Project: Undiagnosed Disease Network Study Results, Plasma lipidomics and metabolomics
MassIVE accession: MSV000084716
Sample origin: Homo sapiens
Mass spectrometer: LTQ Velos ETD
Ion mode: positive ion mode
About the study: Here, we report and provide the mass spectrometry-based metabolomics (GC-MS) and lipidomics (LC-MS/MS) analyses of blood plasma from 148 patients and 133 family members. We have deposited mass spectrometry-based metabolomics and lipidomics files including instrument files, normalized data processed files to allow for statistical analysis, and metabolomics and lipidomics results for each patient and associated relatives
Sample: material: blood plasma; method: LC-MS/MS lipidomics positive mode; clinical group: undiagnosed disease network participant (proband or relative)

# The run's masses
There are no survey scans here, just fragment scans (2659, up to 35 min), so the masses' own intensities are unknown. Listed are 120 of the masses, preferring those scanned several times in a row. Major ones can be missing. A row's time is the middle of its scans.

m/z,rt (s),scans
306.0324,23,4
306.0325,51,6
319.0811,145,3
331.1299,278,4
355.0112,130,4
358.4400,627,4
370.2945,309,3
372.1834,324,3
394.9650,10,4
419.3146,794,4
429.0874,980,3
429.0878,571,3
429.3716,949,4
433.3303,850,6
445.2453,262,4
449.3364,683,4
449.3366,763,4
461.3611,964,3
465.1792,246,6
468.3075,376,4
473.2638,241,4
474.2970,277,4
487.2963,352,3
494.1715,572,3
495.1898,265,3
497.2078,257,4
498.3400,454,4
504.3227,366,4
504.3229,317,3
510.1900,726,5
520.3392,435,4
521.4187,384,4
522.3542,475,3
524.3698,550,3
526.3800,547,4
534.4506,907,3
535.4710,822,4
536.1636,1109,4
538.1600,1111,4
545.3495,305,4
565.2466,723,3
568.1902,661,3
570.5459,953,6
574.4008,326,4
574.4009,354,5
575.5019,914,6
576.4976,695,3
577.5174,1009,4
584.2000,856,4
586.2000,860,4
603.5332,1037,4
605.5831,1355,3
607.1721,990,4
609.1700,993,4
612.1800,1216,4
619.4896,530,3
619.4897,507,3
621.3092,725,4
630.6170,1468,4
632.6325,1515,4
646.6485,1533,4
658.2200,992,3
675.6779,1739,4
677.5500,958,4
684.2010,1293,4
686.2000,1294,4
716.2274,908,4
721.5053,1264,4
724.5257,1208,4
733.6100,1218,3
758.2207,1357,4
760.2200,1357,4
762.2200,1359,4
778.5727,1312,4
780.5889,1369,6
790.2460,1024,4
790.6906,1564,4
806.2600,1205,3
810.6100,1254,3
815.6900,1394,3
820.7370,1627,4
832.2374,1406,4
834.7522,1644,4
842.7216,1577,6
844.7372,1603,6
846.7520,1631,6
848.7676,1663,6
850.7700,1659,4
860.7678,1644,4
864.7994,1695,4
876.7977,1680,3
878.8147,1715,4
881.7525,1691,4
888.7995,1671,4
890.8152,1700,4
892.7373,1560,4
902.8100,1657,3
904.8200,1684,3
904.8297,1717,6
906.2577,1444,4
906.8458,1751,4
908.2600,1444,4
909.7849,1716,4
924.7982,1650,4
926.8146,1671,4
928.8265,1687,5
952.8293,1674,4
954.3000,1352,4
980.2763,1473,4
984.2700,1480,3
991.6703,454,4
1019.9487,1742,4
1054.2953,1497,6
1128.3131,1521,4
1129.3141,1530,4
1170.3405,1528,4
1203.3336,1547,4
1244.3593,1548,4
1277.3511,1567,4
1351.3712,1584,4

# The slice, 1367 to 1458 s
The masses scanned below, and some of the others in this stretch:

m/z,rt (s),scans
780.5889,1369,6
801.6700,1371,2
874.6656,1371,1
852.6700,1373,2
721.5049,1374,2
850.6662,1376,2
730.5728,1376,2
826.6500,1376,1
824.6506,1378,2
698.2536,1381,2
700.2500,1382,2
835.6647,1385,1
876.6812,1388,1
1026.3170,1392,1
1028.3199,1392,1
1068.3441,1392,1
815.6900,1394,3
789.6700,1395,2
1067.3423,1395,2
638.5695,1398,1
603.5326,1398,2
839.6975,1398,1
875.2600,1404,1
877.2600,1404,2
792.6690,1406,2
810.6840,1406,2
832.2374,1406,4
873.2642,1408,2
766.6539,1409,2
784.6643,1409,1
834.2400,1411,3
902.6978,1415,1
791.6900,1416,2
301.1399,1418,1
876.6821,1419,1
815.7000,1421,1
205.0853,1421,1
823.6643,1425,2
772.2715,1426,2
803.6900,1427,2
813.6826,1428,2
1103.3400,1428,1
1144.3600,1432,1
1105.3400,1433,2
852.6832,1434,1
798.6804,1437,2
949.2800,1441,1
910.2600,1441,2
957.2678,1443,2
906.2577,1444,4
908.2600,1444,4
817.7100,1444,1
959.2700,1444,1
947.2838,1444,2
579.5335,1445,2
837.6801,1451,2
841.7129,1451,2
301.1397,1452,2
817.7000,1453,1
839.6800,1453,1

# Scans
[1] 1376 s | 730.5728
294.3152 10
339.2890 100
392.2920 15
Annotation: The ion is C41H81NO7P+.
Peak formulas, by exact mass: m/z 392.2920 C20H43NO4P+; m/z 339.2890 C21H39O3+; m/z 294.3152 C20H40N+

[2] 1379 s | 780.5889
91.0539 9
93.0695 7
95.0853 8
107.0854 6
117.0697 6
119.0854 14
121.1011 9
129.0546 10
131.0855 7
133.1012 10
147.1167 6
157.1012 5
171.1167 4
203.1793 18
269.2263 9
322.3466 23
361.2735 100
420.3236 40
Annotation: The ion is C45H83NO7P+.
Peak formulas, by exact mass: m/z 420.3236 C22H47NO4P+; m/z 361.2735 C23H37O3+; m/z 322.3466 C22H44N+; m/z 269.2263 C20H29+; m/z 203.1793 C15H23+; m/z 171.1167 C13H15+; m/z 157.1012 C12H13+; m/z 147.1167 C11H15+; m/z 133.1012 C10H13+; m/z 131.0855 C10H11+; m/z 129.0546 C6H9O3+; m/z 121.1011 C9H13+; m/z 119.0854 C9H11+; m/z 117.0697 C9H9+; m/z 107.0854 C8H11+; m/z 95.0853 C7H11+; m/z 93.0695 C7H9+; m/z 91.0539 C7H7+

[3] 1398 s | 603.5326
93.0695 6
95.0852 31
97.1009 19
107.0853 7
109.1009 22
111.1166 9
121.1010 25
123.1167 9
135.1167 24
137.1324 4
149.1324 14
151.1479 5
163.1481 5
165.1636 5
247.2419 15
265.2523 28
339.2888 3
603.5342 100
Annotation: Likely formula C39H72O5 ([M+H-H2O]+, ion C39H71O4+).
Peak formulas, by exact mass: m/z 603.5342 precursor; m/z 339.2888 C21H39O3+; m/z 265.2523 C18H33O+; m/z 247.2419 C18H31+; m/z 165.1636 C12H21+; m/z 163.1481 C12H19+; m/z 151.1479 C11H19+; m/z 149.1324 C11H17+; m/z 137.1324 C10H17+; m/z 135.1167 C10H15+; m/z 123.1167 C9H15+; m/z 121.1010 C9H13+; m/z 111.1166 C8H15+; m/z 109.1009 C8H13+; m/z 107.0853 C8H11+; m/z 97.1009 C7H13+; m/z 95.0852 C7H11+; m/z 93.0695 C7H9+

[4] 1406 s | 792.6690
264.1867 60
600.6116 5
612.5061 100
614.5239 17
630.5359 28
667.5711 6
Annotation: The ion is C48H90NO7+. This scan alone may not settle the call.

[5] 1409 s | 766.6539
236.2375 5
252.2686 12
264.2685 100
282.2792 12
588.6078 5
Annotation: Likely formula C46H89NO8 ([M+H-H2O]+, ion C46H88NO7+).
Peak formulas, by exact mass: m/z 588.6078 C40H78NO+; m/z 282.2792 C18H36NO+; m/z 264.2685 C18H34N+; m/z 252.2686 C17H34N+; m/z 236.2375 C16H30N+

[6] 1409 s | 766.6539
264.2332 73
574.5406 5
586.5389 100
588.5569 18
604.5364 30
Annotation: Likely formula C46H89NO8 ([M+H-H2O]+, ion C46H88NO7+). This scan alone may not settle the call.
Peak formulas, by exact mass: m/z 588.5569 C35H74NO5+; m/z 586.5389 C35H72NO5+; m/z 574.5406 C34H72NO5+

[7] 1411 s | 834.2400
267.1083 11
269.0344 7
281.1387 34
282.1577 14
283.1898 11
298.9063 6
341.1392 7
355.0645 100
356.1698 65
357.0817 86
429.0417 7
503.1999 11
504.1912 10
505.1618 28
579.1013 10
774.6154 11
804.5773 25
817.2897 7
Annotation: Reads as siloxane background ion. This scan alone may not settle the call.

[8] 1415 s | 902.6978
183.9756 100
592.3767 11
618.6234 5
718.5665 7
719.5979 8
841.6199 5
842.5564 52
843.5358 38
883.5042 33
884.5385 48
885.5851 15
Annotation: Best ion formula, uncertain: C54H97NO7P+. This scan alone may not settle the call. Much of the strong signal is not assigned to this ion.

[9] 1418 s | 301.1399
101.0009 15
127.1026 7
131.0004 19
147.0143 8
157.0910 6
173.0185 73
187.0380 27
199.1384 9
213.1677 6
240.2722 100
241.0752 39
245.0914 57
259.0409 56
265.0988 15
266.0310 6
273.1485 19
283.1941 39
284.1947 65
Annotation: The ion is C16H22NaO4+. Another ion of the same compound would help confirm this. Much of the strong signal is not assigned to this ion.

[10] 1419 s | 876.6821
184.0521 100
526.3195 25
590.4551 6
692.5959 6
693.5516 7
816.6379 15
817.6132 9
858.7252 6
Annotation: Probably PC O-44:6, C52H94NO7P, as [M+H]+. This scan alone may not settle the call.
Peak formulas, by exact mass: m/z 816.6379 C50H89O6P+•; m/z 590.4551 C32H65NO6P+

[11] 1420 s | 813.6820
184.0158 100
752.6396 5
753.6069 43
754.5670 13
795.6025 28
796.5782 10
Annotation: A weak lead: SM 42:2;O2, C47H93N2O6P, [M+H]+.
Peak formulas, by exact mass: m/z 184.0158 C7H7NO3P+

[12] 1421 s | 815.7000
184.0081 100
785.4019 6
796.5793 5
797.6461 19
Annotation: Best ion formula, uncertain: C47H96N2O6P+. This scan alone may not settle the call.

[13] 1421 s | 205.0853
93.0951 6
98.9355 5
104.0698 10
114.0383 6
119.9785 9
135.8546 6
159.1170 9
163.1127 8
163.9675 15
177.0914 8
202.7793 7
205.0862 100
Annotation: Best ion formula, uncertain: C12H13O3+. This scan alone may not settle the call.

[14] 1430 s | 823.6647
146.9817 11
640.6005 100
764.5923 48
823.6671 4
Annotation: Likely formula C46H93N2O6P ([M+Na]+, ion C46H93N2NaO6P+). Class: Sphingolipids.
Peak formulas, by exact mass: m/z 823.6671 precursor; m/z 764.5923 C43H84NNaO6P+ loss of C3H9N; m/z 146.9817 C2H5NaO4P+

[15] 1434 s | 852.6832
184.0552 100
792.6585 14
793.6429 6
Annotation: Best ion formula, uncertain: C50H95NO7P+. This scan alone may not settle the call. Much of the strong signal is not assigned to this ion.

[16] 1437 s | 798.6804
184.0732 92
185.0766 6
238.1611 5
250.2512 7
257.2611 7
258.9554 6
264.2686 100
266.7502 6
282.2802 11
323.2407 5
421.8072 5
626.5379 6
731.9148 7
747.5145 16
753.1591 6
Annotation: HexCer 18:1;O2/23:0, C47H91NO8, [M+H]+; hexosylceramide by its class-specific fragments.
Peak formulas, by exact mass: m/z 264.2686 C18H34N+

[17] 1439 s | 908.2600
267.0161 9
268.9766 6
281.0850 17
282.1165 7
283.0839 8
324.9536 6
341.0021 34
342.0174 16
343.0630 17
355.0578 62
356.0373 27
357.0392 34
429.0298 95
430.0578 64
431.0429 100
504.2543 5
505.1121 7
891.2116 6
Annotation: Reads as siloxane background ion. This scan alone may not settle the call.

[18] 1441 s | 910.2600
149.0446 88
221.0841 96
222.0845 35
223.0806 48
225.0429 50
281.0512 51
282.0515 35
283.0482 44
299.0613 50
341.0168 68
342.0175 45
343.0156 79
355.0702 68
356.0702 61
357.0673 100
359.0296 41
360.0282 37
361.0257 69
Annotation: Low-mass fragments fit 149.0446 C5H9O5+.

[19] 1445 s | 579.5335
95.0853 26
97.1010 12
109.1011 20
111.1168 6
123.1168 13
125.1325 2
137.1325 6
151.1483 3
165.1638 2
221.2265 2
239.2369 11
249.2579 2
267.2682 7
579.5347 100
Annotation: The ion is C37H71O4+.
Peak formulas, by exact mass: m/z 579.5347 precursor; m/z 267.2682 C18H35O+; m/z 249.2579 C18H33+; m/z 239.2369 C16H31O+; m/z 221.2265 C16H29+; m/z 165.1638 C12H21+; m/z 151.1483 C11H19+; m/z 137.1325 C10H17+; m/z 125.1325 C9H17+; m/z 123.1168 C9H15+; m/z 111.1168 C8H15+; m/z 109.1011 C8H13+; m/z 97.1010 C7H13+; m/z 95.0853 C7H11+

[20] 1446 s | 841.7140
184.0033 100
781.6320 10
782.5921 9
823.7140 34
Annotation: Best ion formula, uncertain: C49H98N2O6P+. This scan alone may not settle the call.

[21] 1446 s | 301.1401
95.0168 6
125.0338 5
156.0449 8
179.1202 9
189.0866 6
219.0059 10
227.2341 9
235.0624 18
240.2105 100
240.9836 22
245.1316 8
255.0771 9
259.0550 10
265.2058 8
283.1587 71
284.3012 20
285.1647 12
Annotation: The ion is C16H22NaO4+. Another ion of the same compound would help confirm this. Much of the strong signal is not assigned to this ion.

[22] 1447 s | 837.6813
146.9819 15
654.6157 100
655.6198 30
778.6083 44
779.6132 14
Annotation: Likely formula C47H95N2O6P ([M+Na]+, ion C47H95N2NaO6P+). Class: Sphingolipids.
Peak formulas, by exact mass: m/z 778.6083 C44H86NNaO6P+ loss of C3H9N; m/z 146.9819 C2H5NaO4P+

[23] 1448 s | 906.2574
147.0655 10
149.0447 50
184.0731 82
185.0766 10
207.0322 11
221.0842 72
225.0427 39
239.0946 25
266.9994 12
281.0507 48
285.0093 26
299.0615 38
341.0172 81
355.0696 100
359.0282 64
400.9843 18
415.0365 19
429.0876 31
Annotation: Low-mass fragments fit 149.0447 C5H9O5+, 147.0655 C6H11O4+.

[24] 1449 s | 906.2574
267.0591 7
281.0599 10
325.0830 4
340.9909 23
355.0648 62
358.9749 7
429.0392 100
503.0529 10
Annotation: Reads as siloxane background ion. This scan alone may not settle the call.

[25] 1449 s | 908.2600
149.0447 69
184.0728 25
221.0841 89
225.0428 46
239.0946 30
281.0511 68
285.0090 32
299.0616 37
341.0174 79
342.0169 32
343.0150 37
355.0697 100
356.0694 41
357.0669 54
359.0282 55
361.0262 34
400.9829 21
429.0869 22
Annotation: Low-mass fragments fit 149.0447 C5H9O5+.

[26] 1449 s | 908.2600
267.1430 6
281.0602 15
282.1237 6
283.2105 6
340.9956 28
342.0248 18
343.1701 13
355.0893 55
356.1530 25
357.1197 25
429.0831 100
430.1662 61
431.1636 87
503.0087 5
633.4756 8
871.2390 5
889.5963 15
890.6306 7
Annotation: Reads as siloxane background ion. This scan alone may not settle the call.

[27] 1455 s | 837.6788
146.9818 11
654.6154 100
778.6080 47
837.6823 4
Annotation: Probably SM 42:1;O2, C47H95N2O6P, as [M+Na]+.
Peak formulas, by exact mass: m/z 837.6823 precursor; m/z 778.6080 C44H86NNaO6P+ loss of C3H9N; m/z 654.6154 C42H81NNaO2+; m/z 146.9818 C2H5NaO4P+

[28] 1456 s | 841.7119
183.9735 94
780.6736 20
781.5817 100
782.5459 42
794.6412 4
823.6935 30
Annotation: Best ion formula, uncertain: C49H98N2O6P+. This scan alone may not settle the call.

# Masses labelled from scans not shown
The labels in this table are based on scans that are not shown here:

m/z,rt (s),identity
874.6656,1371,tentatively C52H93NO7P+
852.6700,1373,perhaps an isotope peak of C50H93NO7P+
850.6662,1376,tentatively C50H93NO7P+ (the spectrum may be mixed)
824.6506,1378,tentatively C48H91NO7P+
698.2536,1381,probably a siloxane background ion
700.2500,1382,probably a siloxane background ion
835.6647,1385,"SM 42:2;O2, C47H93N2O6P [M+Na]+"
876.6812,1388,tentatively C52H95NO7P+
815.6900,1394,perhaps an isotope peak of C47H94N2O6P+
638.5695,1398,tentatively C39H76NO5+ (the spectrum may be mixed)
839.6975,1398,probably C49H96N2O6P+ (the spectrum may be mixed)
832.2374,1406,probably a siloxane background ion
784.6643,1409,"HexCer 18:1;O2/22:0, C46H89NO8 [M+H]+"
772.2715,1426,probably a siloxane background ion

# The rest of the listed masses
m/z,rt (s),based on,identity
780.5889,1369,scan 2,C45H83NO7P+
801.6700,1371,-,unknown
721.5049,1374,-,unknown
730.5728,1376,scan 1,C41H81NO7P+
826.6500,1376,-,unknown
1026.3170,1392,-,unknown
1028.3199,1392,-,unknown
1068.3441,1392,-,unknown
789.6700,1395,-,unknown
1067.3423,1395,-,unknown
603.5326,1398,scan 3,probably C39H72O5 [M+H-H2O]+
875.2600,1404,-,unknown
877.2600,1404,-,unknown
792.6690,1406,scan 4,probably C48H90NO7+
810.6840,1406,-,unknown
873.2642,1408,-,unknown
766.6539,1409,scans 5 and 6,probably C46H89NO8 [M+H-H2O]+
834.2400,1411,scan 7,probably a siloxane background ion
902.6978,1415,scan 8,tentatively C54H97NO7P+ (the spectrum may be mixed)
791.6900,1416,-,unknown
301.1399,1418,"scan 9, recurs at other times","probably C16H22NaO4+ (the spectrum may be mixed) (perhaps background, or a peak's tail)"
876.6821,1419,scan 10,"likely PC O-44:6, C52H94NO7P [M+H]+"
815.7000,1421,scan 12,tentatively C47H96N2O6P+
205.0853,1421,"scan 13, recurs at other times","tentatively C12H13O3+ (perhaps background, or a peak's tail)"
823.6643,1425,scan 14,probably C46H93N2O6P [M+Na]+
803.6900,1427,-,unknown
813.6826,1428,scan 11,"tentatively SM 42:2;O2, C47H93N2O6P [M+H]+"
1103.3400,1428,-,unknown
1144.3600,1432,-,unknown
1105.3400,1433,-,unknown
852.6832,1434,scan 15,tentatively C50H95NO7P+ (the spectrum may be mixed)
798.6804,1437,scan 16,"HexCer 18:1;O2/23:0, C47H91NO8 [M+H]+"
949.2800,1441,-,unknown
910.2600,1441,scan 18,unknown
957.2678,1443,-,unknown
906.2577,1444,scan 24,probably a siloxane background ion
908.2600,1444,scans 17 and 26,probably a siloxane background ion
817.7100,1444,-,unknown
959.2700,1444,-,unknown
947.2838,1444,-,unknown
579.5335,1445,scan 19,C37H71O4+
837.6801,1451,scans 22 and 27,"likely SM 42:1;O2, C47H95N2O6P [M+Na]+"
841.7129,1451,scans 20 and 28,tentatively C49H98N2O6P+
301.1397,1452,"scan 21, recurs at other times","probably C16H22NaO4+ (the spectrum may be mixed) (perhaps background, or a peak's tail)"
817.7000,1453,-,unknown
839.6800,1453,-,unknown